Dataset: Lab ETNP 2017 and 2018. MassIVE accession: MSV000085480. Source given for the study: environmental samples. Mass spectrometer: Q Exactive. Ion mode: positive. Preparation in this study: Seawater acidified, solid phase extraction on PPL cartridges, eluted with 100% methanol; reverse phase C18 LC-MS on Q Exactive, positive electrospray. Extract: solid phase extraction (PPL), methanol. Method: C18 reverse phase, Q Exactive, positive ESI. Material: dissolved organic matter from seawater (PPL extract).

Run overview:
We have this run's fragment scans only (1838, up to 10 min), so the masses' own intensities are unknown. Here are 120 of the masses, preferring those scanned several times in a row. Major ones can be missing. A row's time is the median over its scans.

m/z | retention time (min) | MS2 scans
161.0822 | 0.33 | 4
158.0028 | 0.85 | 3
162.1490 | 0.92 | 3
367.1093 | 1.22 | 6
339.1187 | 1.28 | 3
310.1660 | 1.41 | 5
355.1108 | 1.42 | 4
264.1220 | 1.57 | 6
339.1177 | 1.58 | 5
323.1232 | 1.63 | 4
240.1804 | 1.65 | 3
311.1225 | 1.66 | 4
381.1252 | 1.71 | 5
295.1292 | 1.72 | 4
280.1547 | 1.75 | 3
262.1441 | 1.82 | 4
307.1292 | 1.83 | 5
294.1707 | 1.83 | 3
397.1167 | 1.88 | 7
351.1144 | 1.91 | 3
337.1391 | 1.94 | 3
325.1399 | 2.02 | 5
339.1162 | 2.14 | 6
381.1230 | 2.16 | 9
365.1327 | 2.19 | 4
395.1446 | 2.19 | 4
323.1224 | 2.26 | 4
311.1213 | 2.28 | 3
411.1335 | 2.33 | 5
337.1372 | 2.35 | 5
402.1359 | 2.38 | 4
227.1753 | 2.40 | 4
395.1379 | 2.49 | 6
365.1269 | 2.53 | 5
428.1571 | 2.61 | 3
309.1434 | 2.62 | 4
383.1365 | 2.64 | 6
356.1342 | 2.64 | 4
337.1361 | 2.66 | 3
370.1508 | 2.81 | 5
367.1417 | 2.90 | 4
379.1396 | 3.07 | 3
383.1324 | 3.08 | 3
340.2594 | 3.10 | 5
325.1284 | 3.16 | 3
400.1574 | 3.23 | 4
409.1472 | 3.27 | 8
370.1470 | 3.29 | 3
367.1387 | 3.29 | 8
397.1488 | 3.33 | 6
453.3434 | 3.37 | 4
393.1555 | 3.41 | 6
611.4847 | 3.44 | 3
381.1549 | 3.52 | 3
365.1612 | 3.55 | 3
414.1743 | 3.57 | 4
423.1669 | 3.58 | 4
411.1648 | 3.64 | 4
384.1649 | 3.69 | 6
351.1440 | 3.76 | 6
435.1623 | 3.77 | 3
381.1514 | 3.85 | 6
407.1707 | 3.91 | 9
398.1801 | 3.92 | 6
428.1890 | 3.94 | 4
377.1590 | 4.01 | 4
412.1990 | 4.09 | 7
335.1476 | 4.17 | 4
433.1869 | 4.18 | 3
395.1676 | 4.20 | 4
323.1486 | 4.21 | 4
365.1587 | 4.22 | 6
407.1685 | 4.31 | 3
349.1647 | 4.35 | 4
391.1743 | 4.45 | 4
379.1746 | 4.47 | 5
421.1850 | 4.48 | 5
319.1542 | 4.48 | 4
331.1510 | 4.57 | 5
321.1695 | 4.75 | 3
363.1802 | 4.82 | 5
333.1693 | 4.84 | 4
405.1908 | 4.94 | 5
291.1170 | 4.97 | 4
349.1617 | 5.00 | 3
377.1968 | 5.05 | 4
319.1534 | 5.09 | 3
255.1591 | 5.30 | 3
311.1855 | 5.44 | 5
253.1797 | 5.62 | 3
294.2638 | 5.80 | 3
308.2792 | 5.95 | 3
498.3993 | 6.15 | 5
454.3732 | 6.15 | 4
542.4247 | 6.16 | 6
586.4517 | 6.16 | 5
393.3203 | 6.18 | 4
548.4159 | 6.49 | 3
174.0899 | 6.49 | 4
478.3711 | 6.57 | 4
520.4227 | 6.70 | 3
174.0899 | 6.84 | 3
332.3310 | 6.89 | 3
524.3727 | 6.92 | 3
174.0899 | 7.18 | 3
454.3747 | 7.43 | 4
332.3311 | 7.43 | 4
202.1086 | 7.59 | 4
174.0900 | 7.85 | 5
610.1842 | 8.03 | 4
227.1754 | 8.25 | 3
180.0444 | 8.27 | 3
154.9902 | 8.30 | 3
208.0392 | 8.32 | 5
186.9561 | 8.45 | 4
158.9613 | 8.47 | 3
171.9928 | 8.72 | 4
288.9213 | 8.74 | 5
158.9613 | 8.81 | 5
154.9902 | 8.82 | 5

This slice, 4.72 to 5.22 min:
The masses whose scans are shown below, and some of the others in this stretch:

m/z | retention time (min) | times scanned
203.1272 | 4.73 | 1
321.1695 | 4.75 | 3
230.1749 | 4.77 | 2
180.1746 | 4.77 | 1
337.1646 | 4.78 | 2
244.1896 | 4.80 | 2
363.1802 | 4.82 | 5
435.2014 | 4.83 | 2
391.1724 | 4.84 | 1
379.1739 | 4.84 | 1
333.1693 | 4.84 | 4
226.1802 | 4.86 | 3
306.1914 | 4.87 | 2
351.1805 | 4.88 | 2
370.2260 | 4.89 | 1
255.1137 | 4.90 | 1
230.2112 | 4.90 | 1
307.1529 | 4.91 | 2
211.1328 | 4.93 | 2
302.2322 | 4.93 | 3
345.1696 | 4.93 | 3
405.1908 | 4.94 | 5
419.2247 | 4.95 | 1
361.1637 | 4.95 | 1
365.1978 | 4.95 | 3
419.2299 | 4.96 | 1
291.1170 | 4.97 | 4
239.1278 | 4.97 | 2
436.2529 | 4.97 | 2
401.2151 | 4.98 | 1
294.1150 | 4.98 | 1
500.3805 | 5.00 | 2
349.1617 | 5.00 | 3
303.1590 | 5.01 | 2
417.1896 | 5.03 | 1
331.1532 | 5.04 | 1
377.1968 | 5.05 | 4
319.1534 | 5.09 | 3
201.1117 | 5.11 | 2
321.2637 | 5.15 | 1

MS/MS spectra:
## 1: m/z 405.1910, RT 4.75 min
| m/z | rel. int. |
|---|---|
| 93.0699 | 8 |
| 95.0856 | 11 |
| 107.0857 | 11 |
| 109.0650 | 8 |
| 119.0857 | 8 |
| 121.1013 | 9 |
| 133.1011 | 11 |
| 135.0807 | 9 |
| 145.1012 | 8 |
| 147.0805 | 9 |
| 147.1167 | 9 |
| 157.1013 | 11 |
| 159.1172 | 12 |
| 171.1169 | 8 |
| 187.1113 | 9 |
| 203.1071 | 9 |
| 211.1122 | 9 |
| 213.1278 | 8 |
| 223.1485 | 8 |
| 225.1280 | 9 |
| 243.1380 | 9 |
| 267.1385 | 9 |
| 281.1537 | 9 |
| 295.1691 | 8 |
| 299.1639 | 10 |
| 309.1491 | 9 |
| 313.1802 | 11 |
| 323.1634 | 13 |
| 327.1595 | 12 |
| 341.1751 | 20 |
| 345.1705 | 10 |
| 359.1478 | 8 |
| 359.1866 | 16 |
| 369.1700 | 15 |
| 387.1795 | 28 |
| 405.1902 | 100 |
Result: Ion C22H29O7+, likely [M+H]+ of C22H28O7; structure open.
Fragment ions: 93.0699 C7H9+; 95.0856 C7H11+; 107.0857 C8H11+; 109.0650 C7H9O+; 119.0857 C9H11+; 121.1013 C9H13+; 133.1011 C10H13+; 135.0807 C9H11O+; 145.1012 C11H13+; 147.0805 C10H11O+; 147.1167 C11H15+; 157.1013 C12H13+; 159.1172 C12H15+; 171.1169 C13H15+; 187.1113 C13H15O+; 203.1071 C13H15O2+; 211.1122 C15H15O+; 213.1278 C15H17O+; 223.1485 C17H19+; 225.1280 C16H17O+; 243.1380 C16H19O2+; 267.1385 C18H19O2+; 281.1537 C19H21O2+; 295.1691 C20H23O2+; 299.1639 C19H23O3+; 309.1491 C20H21O3+; 313.1802 C20H25O3+ (loss of C2H4O4); 323.1634 C21H23O3+; 327.1595 C20H23O4+ (loss of C2H6O3); 341.1751 C21H25O4+ (loss of CH2O2 + H2O); 345.1705 C20H25O5+ (loss of C2H4O2); 359.1478 C20H23O6+ (loss of C2H6O); 359.1866 C21H27O5+ (loss of CH2O2); 369.1700 C22H25O5+ (loss of 2 H2O); 387.1795 C22H27O6+ (loss of H2O); 405.1902 C22H29O7+ (precursor)

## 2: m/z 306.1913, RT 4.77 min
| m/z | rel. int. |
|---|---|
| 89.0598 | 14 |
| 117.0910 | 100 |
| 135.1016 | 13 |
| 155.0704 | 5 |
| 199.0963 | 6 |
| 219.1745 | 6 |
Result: Ion C14H28NO6+, likely [M+NH4]+ of C14H24O6; structure open.
Structure candidates for C14H24O6 [M+NH4]+, most likely first: CCOCCOCCOC(=O)C1CCCCC1C(=O)O (in silico) 0.13; O=C(O)C1CCCCC1C(=O)OCCC(CO)CCO 0.07; none of these 0.80
Fragment ions: 89.0598 C4H9O2+; 117.0910 C6H13O2+; 135.1016 C6H15O3+; 155.0704 C8H11O3+

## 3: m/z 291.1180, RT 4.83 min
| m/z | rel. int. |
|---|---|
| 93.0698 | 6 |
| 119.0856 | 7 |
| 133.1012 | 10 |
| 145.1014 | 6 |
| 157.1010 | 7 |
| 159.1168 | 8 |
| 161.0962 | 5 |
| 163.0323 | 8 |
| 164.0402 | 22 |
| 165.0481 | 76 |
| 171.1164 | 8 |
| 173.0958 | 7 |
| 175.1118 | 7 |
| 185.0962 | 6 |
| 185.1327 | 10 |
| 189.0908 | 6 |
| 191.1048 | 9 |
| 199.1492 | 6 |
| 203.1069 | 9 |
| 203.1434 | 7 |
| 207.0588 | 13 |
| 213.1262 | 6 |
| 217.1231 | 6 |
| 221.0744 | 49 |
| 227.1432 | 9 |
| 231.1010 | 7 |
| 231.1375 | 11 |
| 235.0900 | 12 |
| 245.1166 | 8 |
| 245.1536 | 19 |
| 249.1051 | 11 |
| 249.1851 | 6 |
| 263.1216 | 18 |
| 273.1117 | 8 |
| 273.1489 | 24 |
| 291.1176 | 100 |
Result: Small ions: 159.1168 C12H15+, 145.1014 C11H13+, 133.1012 C10H13+, 119.0856 C9H11+, 93.0698 C7H9+.

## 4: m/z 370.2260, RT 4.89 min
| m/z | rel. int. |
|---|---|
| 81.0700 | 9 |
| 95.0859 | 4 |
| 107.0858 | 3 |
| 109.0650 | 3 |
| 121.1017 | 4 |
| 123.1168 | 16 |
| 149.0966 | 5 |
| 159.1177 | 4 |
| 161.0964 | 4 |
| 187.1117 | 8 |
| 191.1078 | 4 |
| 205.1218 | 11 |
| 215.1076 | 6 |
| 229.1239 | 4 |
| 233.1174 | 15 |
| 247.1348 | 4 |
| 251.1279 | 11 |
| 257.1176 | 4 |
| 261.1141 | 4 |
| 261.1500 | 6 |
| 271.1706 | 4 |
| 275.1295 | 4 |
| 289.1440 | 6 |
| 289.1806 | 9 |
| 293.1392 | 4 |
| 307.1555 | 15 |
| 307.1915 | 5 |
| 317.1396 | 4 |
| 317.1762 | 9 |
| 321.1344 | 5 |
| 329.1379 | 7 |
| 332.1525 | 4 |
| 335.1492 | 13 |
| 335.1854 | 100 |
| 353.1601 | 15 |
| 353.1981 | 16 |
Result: Small ions: 123.1168 C9H15+, 81.0700 C6H9+.

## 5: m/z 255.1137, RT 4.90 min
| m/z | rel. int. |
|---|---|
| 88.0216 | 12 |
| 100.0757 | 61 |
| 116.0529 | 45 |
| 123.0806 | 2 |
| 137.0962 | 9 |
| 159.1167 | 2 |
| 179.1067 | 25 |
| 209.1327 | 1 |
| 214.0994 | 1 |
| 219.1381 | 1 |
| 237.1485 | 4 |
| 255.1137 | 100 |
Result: Best ion formula, uncertain: C18H16Na+. Another ion of the same compound would help confirm this. Some main peaks are unassigned, so the spectrum may be mixed.

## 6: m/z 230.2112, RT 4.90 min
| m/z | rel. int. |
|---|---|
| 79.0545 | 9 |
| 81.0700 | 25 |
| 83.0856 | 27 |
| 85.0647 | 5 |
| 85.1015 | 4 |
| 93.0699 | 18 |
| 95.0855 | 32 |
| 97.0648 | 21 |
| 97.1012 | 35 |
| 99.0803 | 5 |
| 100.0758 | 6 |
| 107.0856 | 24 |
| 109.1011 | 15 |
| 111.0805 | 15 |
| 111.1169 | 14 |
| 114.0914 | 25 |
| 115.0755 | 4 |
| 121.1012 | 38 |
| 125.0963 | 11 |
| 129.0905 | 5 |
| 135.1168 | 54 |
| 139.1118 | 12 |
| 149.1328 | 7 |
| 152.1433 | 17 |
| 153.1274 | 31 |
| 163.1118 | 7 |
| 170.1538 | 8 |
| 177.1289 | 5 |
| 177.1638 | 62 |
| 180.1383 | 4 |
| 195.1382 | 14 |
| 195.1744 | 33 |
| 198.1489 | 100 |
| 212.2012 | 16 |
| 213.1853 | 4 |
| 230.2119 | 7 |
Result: Ion formula C13H28NO2+; adduct and structure open.
Fragment ions: 79.0545 C6H7+; 81.0700 C6H9+; 83.0856 C6H11+; 85.0647 C5H9O+; 85.1015 C6H13+; 93.0699 C7H9+; 95.0855 C7H11+; 97.0648 C6H9O+; 97.1012 C7H13+; 99.0803 C6H11O+; 100.0758 C5H10NO+; 107.0856 C8H11+; 109.1011 C8H13+; 111.0805 C7H11O+; 111.1169 C8H15+; 114.0914 C6H12NO+; 121.1012 C9H13+; 125.0963 C8H13O+; 129.0905 C7H13O2+; 135.1168 C10H15+; 149.1328 C11H17+; 152.1433 C10H18N+; 153.1274 C10H17O+; 170.1538 C10H20NO+ (loss of C3H8O); 177.1638 C13H21+ (loss of 2 H2O + NH3); 195.1744 C13H23O+ (loss of H2O + NH3); 212.2012 C13H26NO+ (loss of H2O); 213.1853 C13H25O2+ (loss of NH3); 230.2119 C13H28NO2+ (precursor)

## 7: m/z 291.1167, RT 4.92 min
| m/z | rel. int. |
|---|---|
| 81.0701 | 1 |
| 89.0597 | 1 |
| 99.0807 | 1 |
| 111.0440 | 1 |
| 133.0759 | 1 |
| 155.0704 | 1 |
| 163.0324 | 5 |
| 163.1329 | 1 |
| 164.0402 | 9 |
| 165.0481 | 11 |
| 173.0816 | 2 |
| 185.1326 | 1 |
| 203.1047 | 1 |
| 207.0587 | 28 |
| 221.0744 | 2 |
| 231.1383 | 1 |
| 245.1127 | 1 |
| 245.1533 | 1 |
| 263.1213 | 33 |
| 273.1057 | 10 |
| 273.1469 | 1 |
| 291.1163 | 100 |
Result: Ion C15H19N2O2S+, likely [M+H]+ of C15H18N2O2S; structure open.
Fragment ions: 163.0324 C8H7N2S+; 164.0402 C8H8N2S+•; 165.0481 C8H9N2S+; 207.0587 C10H11N2OS+ (loss of C5H8O); 221.0744 C11H13N2OS+ (loss of C4H6O); 263.1213 C14H19N2OS+ (loss of CO); 273.1057 C15H17N2OS+ (loss of H2O); 291.1163 C15H19N2O2S+ (precursor)

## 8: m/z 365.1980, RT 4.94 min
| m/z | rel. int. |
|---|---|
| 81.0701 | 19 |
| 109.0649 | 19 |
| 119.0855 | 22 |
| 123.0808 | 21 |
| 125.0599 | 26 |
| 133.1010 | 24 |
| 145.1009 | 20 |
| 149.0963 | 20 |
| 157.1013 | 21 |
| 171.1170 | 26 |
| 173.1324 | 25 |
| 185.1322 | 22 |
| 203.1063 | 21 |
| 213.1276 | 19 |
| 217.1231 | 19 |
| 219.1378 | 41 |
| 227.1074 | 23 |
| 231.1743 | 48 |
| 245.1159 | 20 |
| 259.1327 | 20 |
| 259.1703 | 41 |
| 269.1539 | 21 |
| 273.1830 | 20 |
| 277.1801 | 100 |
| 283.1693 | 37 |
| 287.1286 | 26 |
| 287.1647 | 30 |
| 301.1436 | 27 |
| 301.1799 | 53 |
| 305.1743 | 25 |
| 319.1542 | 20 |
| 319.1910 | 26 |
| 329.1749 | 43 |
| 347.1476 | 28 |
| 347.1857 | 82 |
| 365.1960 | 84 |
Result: Best ion formula, uncertain: C20H29O6+.
Fragment ions: 81.0701 C6H9+; 109.0649 C7H9O+; 119.0855 C9H11+; 123.0808 C8H11O+; 125.0599 C7H9O2+; 133.1010 C10H13+; 145.1009 C11H13+; 149.0963 C10H13O+; 157.1013 C12H13+; 171.1170 C13H15+; 173.1324 C13H17+; 185.1322 C14H17+; 203.1063 C13H15O2+; 213.1276 C15H17O+; 217.1231 C14H17O2+; 219.1378 C14H19O2+; 231.1743 C16H23O+; 259.1327 C16H19O3+; 259.1703 C17H23O2+; 269.1539 C18H21O2+; 277.1801 C17H25O3+ (loss of C3H4O3); 283.1693 C19H23O2+; 287.1286 C17H19O4+; 287.1647 C18H23O3+ (loss of C2H6O3); 301.1436 C18H21O4+; 301.1799 C19H25O3+ (loss of CH2O2 + H2O); 305.1743 C18H25O4+ (loss of C2H4O2); 319.1542 C18H23O5+ (loss of C2H6O); 319.1910 C19H27O4+ (loss of CH2O2); 329.1749 C20H25O4+ (loss of 2 H2O); 347.1857 C20H27O5+ (loss of H2O); 365.1960 C20H29O6+ (precursor)

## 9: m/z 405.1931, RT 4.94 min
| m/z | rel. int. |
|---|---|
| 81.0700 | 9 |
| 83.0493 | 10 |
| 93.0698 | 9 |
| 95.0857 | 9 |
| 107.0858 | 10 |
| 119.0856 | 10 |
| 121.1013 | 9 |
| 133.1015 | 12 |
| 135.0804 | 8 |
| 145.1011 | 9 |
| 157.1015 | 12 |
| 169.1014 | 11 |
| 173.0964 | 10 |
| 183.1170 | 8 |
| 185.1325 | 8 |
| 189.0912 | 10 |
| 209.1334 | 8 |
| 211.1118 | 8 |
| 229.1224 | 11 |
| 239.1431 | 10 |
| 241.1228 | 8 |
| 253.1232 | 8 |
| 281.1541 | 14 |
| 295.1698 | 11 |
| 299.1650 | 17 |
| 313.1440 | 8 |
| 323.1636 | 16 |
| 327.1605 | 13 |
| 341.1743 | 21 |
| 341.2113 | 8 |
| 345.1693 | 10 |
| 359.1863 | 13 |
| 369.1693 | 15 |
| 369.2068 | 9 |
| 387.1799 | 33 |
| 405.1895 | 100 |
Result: Ion C22H29O7+, likely [M+H]+ of C22H28O7; structure open.
Fragment ions: 81.0700 C6H9+; 83.0493 C5H7O+; 93.0698 C7H9+; 95.0857 C7H11+; 107.0858 C8H11+; 119.0856 C9H11+; 121.1013 C9H13+; 133.1015 C10H13+; 135.0804 C9H11O+; 145.1011 C11H13+; 157.1015 C12H13+; 169.1014 C13H13+; 173.0964 C12H13O+; 183.1170 C14H15+; 185.1325 C14H17+; 189.0912 C12H13O2+; 209.1334 C16H17+; 211.1118 C15H15O+; 229.1224 C15H17O2+; 239.1431 C17H19O+; 241.1228 C16H17O2+; 253.1232 C17H17O2+; 281.1541 C19H21O2+; 295.1698 C20H23O2+; 299.1650 C19H23O3+; 313.1440 C19H21O4+ (loss of C3H8O3); 323.1636 C21H23O3+; 327.1605 C20H23O4+ (loss of C2H6O3); 341.1743 C21H25O4+ (loss of CH2O2 + H2O); 345.1693 C20H25O5+ (loss of C2H4O2); 359.1863 C21H27O5+ (loss of CH2O2); 369.1693 C22H25O5+ (loss of 2 H2O); 387.1799 C22H27O6+ (loss of H2O); 405.1895 C22H29O7+ (precursor)

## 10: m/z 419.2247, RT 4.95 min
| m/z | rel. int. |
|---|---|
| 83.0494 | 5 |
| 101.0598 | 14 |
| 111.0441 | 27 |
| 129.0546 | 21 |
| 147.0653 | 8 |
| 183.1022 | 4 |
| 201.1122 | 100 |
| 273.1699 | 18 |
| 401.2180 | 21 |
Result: [M+H]+ of C20H34O9; probably (AA-BD)2 linear, O=C(O)CCCCC(=O)OCCCCOC(=O)CCCCC(=O)OCCCCO or a near isomer.
Structure candidates for C20H34O9 [M+H]+, most likely first: (AA-BD)2 linear, O=C(O)CCCCC(=O)OCCCCOC(=O)CCCCC(=O)OCCCCO 0.18; none of these 0.82
Fragment ions: 83.0494 C5H7O+; 101.0598 C5H9O2+; 111.0441 C6H7O2+; 129.0546 C6H9O3+; 147.0653 C6H11O4+; 183.1022 C10H15O3+; 201.1122 C10H17O4+; 273.1699 C14H25O5+; 401.2180 C20H33O8+ (loss of H2O)

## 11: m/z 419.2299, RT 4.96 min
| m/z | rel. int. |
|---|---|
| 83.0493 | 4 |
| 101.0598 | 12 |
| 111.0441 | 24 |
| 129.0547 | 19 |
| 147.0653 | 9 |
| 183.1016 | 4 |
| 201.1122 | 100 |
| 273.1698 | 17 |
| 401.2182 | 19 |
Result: Tentatively (AA-BD)2 linear, O=C(O)CCCCC(=O)OCCCCOC(=O)CCCCC(=O)OCCCCO (C20H34O9, [M+H]+).
Structure candidates for C20H34O9 [M+H]+, most likely first: (AA-BD)2 linear, O=C(O)CCCCC(=O)OCCCCOC(=O)CCCCC(=O)OCCCCO 0.59; none of these 0.41
Fragment ions: 83.0493 C5H7O+; 101.0598 C5H9O2+; 111.0441 C6H7O2+; 129.0547 C6H9O3+; 147.0653 C6H11O4+; 201.1122 C10H17O4+; 273.1698 C14H25O5+; 401.2182 C20H33O8+ (loss of H2O)

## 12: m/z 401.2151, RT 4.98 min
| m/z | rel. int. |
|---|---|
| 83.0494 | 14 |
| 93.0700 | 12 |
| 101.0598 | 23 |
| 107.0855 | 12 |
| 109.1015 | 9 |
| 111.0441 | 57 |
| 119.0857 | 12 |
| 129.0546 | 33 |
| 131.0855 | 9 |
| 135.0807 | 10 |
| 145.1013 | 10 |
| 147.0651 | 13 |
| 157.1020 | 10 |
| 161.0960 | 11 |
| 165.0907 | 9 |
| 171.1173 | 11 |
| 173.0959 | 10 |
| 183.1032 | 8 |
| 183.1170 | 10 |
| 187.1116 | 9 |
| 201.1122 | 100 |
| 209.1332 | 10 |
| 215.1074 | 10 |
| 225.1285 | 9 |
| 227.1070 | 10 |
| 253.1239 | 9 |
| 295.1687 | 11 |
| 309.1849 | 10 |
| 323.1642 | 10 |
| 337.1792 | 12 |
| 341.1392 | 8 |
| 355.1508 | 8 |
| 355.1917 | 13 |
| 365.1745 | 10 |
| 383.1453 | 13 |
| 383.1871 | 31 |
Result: Comes out with scan 10, and the two masses fit one molecule, C20H34O9, as [M+H]+ there and [M+H-H2O]+ here. Without that clue: The ion at 201.1122 would be the monomer if this is a proton-bound dimer. Small ions: 171.1173 C13H15+, 145.1013 C11H13+, 135.0807 C9H11O+, 131.0855 C10H11+, 129.0546 C6H9O3+, 119.0857 C9H11+, 111.0441 C6H7O2+, 109.1015 C8H13+, 107.0855 C8H11+, 101.0598 C5H9O2+, 93.0700 C7H9+, 83.0494 C5H7O+.

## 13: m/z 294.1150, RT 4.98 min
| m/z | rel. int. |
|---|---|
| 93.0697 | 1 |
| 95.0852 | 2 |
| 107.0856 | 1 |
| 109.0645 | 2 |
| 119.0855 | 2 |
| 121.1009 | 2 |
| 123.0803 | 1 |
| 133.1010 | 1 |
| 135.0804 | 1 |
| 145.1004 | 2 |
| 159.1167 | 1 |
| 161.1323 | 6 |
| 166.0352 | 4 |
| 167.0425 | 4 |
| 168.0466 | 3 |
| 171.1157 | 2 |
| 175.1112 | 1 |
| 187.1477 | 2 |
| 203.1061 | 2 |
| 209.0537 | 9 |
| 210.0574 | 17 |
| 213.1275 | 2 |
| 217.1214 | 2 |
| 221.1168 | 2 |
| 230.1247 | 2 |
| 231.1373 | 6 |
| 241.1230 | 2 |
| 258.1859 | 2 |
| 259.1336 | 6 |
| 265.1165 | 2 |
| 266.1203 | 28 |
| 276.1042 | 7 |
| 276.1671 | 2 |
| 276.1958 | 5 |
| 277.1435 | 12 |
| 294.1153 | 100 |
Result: Neutral losses: H2O to 276.1042, CO to 266.1203. Small ions: 161.1323 C12H17+, 159.1167 C12H15+, 133.1010 C10H13+, 123.0803 C8H11O+, 121.1009 C9H13+, 119.0855 C9H11+, 107.0856 C8H11+, 95.0852 C7H11+, 93.0697 C7H9+.

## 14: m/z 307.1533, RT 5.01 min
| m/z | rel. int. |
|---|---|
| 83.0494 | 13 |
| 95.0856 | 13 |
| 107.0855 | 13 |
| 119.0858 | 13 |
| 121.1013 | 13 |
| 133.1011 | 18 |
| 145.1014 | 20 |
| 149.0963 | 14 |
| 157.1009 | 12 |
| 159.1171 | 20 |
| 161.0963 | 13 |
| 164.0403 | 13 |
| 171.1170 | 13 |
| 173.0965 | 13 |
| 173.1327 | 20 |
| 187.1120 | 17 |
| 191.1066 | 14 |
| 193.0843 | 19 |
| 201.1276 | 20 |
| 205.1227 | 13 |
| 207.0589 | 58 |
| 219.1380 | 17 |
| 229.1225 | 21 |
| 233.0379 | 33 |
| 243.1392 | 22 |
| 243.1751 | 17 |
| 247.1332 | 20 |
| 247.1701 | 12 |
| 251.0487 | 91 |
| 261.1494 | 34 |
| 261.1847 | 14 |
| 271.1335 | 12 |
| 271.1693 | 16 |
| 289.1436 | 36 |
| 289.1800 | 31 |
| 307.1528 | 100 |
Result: Ion C17H23O5+, likely [M+H]+ of C17H22O5; structure open.
Fragment ions: 83.0494 C5H7O+; 95.0856 C7H11+; 107.0855 C8H11+; 119.0858 C9H11+; 121.1013 C9H13+; 133.1011 C10H13+; 145.1014 C11H13+; 149.0963 C10H13O+; 157.1009 C12H13+; 159.1171 C12H15+; 161.0963 C11H13O+; 171.1170 C13H15+; 173.0965 C12H13O+; 173.1327 C13H17+; 187.1120 C13H15O+; 191.1066 C12H15O2+; 201.1276 C14H17O+; 205.1227 C13H17O2+; 219.1380 C14H19O2+ (loss of C3H4O3); 229.1225 C15H17O2+ (loss of C2H6O3); 247.1332 C15H19O3+ (loss of C2H4O2); 261.1494 C16H21O3+ (loss of CH2O2); 271.1335 C17H19O3+ (loss of 2 H2O); 289.1436 C17H21O4+ (loss of H2O); 307.1528 C17H23O5+ (precursor)

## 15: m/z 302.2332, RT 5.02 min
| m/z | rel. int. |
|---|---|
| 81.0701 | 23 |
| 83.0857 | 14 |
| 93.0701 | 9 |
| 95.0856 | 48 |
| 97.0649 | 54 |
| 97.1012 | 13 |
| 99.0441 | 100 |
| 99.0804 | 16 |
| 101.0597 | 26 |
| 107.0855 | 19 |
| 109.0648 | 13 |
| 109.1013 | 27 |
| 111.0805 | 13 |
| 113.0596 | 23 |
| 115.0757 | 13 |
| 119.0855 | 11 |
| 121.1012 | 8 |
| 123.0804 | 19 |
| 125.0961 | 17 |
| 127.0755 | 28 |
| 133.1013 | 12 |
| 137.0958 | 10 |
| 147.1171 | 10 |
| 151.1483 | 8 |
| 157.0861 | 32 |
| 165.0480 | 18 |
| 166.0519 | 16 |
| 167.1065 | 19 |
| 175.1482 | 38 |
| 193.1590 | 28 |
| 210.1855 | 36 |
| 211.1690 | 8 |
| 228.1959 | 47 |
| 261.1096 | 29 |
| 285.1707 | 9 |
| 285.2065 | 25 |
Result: Best ion formula, uncertain: C16H32NO4+.
Fragment ions: 81.0701 C6H9+; 83.0857 C6H11+; 93.0701 C7H9+; 95.0856 C7H11+; 97.0649 C6H9O+; 97.1012 C7H13+; 99.0441 C5H7O2+; 99.0804 C6H11O+; 101.0597 C5H9O2+; 107.0855 C8H11+; 109.0648 C7H9O+; 109.1013 C8H13+; 111.0805 C7H11O+; 113.0596 C6H9O2+; 115.0757 C6H11O2+; 119.0855 C9H11+; 121.1012 C9H13+; 123.0804 C8H11O+; 125.0961 C8H13O+; 127.0755 C7H11O2+; 133.1013 C10H13+; 137.0958 C9H13O+; 147.1171 C11H15+; 151.1483 C11H19+; 157.0861 C8H13O3+; 175.1482 C13H19+; 193.1590 C13H21O+; 210.1855 C13H24NO+ (loss of C3H8O3); 211.1690 C13H23O2+ (loss of C3H9NO2); 228.1959 C13H26NO2+ (loss of C3H6O2); 285.2065 C16H29O4+ (loss of NH3)

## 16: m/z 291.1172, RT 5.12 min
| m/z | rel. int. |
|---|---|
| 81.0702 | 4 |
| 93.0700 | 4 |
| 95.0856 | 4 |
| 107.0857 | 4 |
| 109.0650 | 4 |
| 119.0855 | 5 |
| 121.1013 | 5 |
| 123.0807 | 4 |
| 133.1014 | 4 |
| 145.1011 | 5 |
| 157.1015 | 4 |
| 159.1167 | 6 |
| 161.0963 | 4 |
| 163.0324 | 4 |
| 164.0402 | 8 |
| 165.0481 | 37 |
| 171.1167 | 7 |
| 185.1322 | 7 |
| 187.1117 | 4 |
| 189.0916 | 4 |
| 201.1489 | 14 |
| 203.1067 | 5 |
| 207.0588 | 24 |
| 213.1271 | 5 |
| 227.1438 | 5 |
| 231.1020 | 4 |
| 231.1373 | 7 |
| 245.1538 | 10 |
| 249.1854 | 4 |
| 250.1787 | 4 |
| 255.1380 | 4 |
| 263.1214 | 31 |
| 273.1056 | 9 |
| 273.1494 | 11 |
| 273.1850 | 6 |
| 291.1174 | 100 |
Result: Ion C15H19N2O2S+, likely [M+H]+ of C15H18N2O2S; structure open. A better scan would help confirm this.
Fragment ions: 81.0702 C6H9+; 93.0700 C7H9+; 95.0856 C7H11+; 107.0857 C8H11+; 109.0650 C7H9O+; 119.0855 C9H11+; 121.1013 C9H13+; 123.0807 C8H11O+; 133.1014 C10H13+; 145.1011 C11H13+; 157.1015 C12H13+; 159.1167 C12H15+; 161.0963 C11H13O+; 163.0324 C8H7N2S+; 164.0402 C8H8N2S+•; 165.0481 C8H9N2S+; 171.1167 C13H15+; 185.1322 C14H17+; 187.1117 C13H15O+; 189.0916 C12H13O2+; 203.1067 C13H15O2+ (loss of C2H4N2S); 207.0588 C10H11N2OS+ (loss of C5H8O); 213.1271 C15H17O+ (loss of H2N2OS); 231.1373 C15H19O2+ (loss of N2S); 263.1214 C14H19N2OS+ (loss of CO); 273.1056 C15H17N2OS+ (loss of H2O); 291.1174 C15H19N2O2S+ (precursor)

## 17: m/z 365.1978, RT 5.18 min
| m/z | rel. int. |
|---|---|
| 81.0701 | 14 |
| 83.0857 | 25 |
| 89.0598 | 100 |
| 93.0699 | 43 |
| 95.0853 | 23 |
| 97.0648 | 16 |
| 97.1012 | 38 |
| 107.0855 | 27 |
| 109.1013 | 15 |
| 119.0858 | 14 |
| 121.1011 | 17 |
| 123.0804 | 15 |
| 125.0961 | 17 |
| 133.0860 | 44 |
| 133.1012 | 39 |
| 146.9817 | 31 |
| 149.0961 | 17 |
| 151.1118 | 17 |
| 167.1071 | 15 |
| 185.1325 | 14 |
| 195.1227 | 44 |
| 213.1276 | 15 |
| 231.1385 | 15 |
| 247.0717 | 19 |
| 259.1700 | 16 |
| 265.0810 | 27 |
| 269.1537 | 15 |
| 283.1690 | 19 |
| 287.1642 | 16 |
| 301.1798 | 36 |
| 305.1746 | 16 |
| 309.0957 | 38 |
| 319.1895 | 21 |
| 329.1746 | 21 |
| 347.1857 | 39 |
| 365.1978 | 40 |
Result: Small ions: 167.1071 C10H15O2+, 151.1118 C10H15O+, 149.0961 C10H13O+, 133.1012 C10H13+, 133.0860 C6H13O3+, 125.0961 C8H13O+, 123.0804 C8H11O+, 121.1011 C9H13+, 119.0858 C9H11+, 109.1013 C8H13+, 107.0855 C8H11+, 97.1012 C7H13+, 97.0648 C6H9O+, 95.0853 C7H11+, 93.0699 C7H9+, 89.0598 C4H9O2+, 83.0857 C6H11+, 81.0701 C6H9+.

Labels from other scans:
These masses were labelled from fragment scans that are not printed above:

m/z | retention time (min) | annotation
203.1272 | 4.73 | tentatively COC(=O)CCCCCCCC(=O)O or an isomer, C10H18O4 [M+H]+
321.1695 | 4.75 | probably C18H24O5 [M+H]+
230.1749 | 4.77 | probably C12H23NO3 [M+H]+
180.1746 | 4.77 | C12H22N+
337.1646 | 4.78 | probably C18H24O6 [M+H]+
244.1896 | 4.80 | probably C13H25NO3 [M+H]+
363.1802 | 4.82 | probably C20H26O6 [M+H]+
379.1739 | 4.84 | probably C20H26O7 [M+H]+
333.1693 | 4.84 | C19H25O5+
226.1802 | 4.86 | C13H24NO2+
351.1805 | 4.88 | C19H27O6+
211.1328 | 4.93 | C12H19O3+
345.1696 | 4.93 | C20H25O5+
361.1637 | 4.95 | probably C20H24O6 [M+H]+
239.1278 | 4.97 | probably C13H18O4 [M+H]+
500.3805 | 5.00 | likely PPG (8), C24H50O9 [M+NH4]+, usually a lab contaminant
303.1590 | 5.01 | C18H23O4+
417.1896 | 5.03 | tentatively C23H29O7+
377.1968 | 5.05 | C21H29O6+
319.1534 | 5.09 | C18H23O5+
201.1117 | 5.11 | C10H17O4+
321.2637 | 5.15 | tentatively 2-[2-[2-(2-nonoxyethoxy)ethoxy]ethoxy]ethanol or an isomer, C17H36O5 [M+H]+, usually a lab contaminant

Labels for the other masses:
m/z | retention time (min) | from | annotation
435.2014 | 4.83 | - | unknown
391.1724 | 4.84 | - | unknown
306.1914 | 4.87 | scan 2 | probably C14H24O6 [M+NH4]+
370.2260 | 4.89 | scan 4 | unknown
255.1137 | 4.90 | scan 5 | tentatively C18H16Na+ (the spectrum may be mixed)
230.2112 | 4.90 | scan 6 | C13H28NO2+
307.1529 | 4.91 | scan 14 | probably C17H22O5 [M+H]+
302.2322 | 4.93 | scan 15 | tentatively C16H32NO4+
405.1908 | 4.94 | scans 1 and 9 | probably C22H28O7 [M+H]+
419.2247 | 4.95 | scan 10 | likely (AA-BD)2 linear or an isomer, C20H34O9 [M+H]+, usually a lab contaminant
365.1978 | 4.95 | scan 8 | tentatively C20H29O6+
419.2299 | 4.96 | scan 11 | tentatively (AA-BD)2 linear, C20H34O9 [M+H]+, usually a lab contaminant
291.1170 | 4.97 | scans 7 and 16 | probably C15H18N2O2S [M+H]+
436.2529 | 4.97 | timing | probably [M+NH4]+ of the molecule that gives 419.2247 (likely (AA-BD)2 linear or an isomer), usually a lab contaminant
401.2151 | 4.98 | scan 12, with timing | probably [M+H-H2O]+ of the molecule that gives 419.2247 (likely (AA-BD)2 linear or an isomer), usually a lab contaminant
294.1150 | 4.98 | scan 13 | unknown
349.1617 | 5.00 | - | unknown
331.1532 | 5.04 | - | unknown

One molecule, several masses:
- At 4.95 min, 3 masses probably come from one molecule, likely (AA-BD)2 linear or an isomer (C20H34O9), usually a lab contaminant: 419.2247 [M+H]+, 436.2529 [M+NH4]+ and 401.2151 [M+H-H2O]+.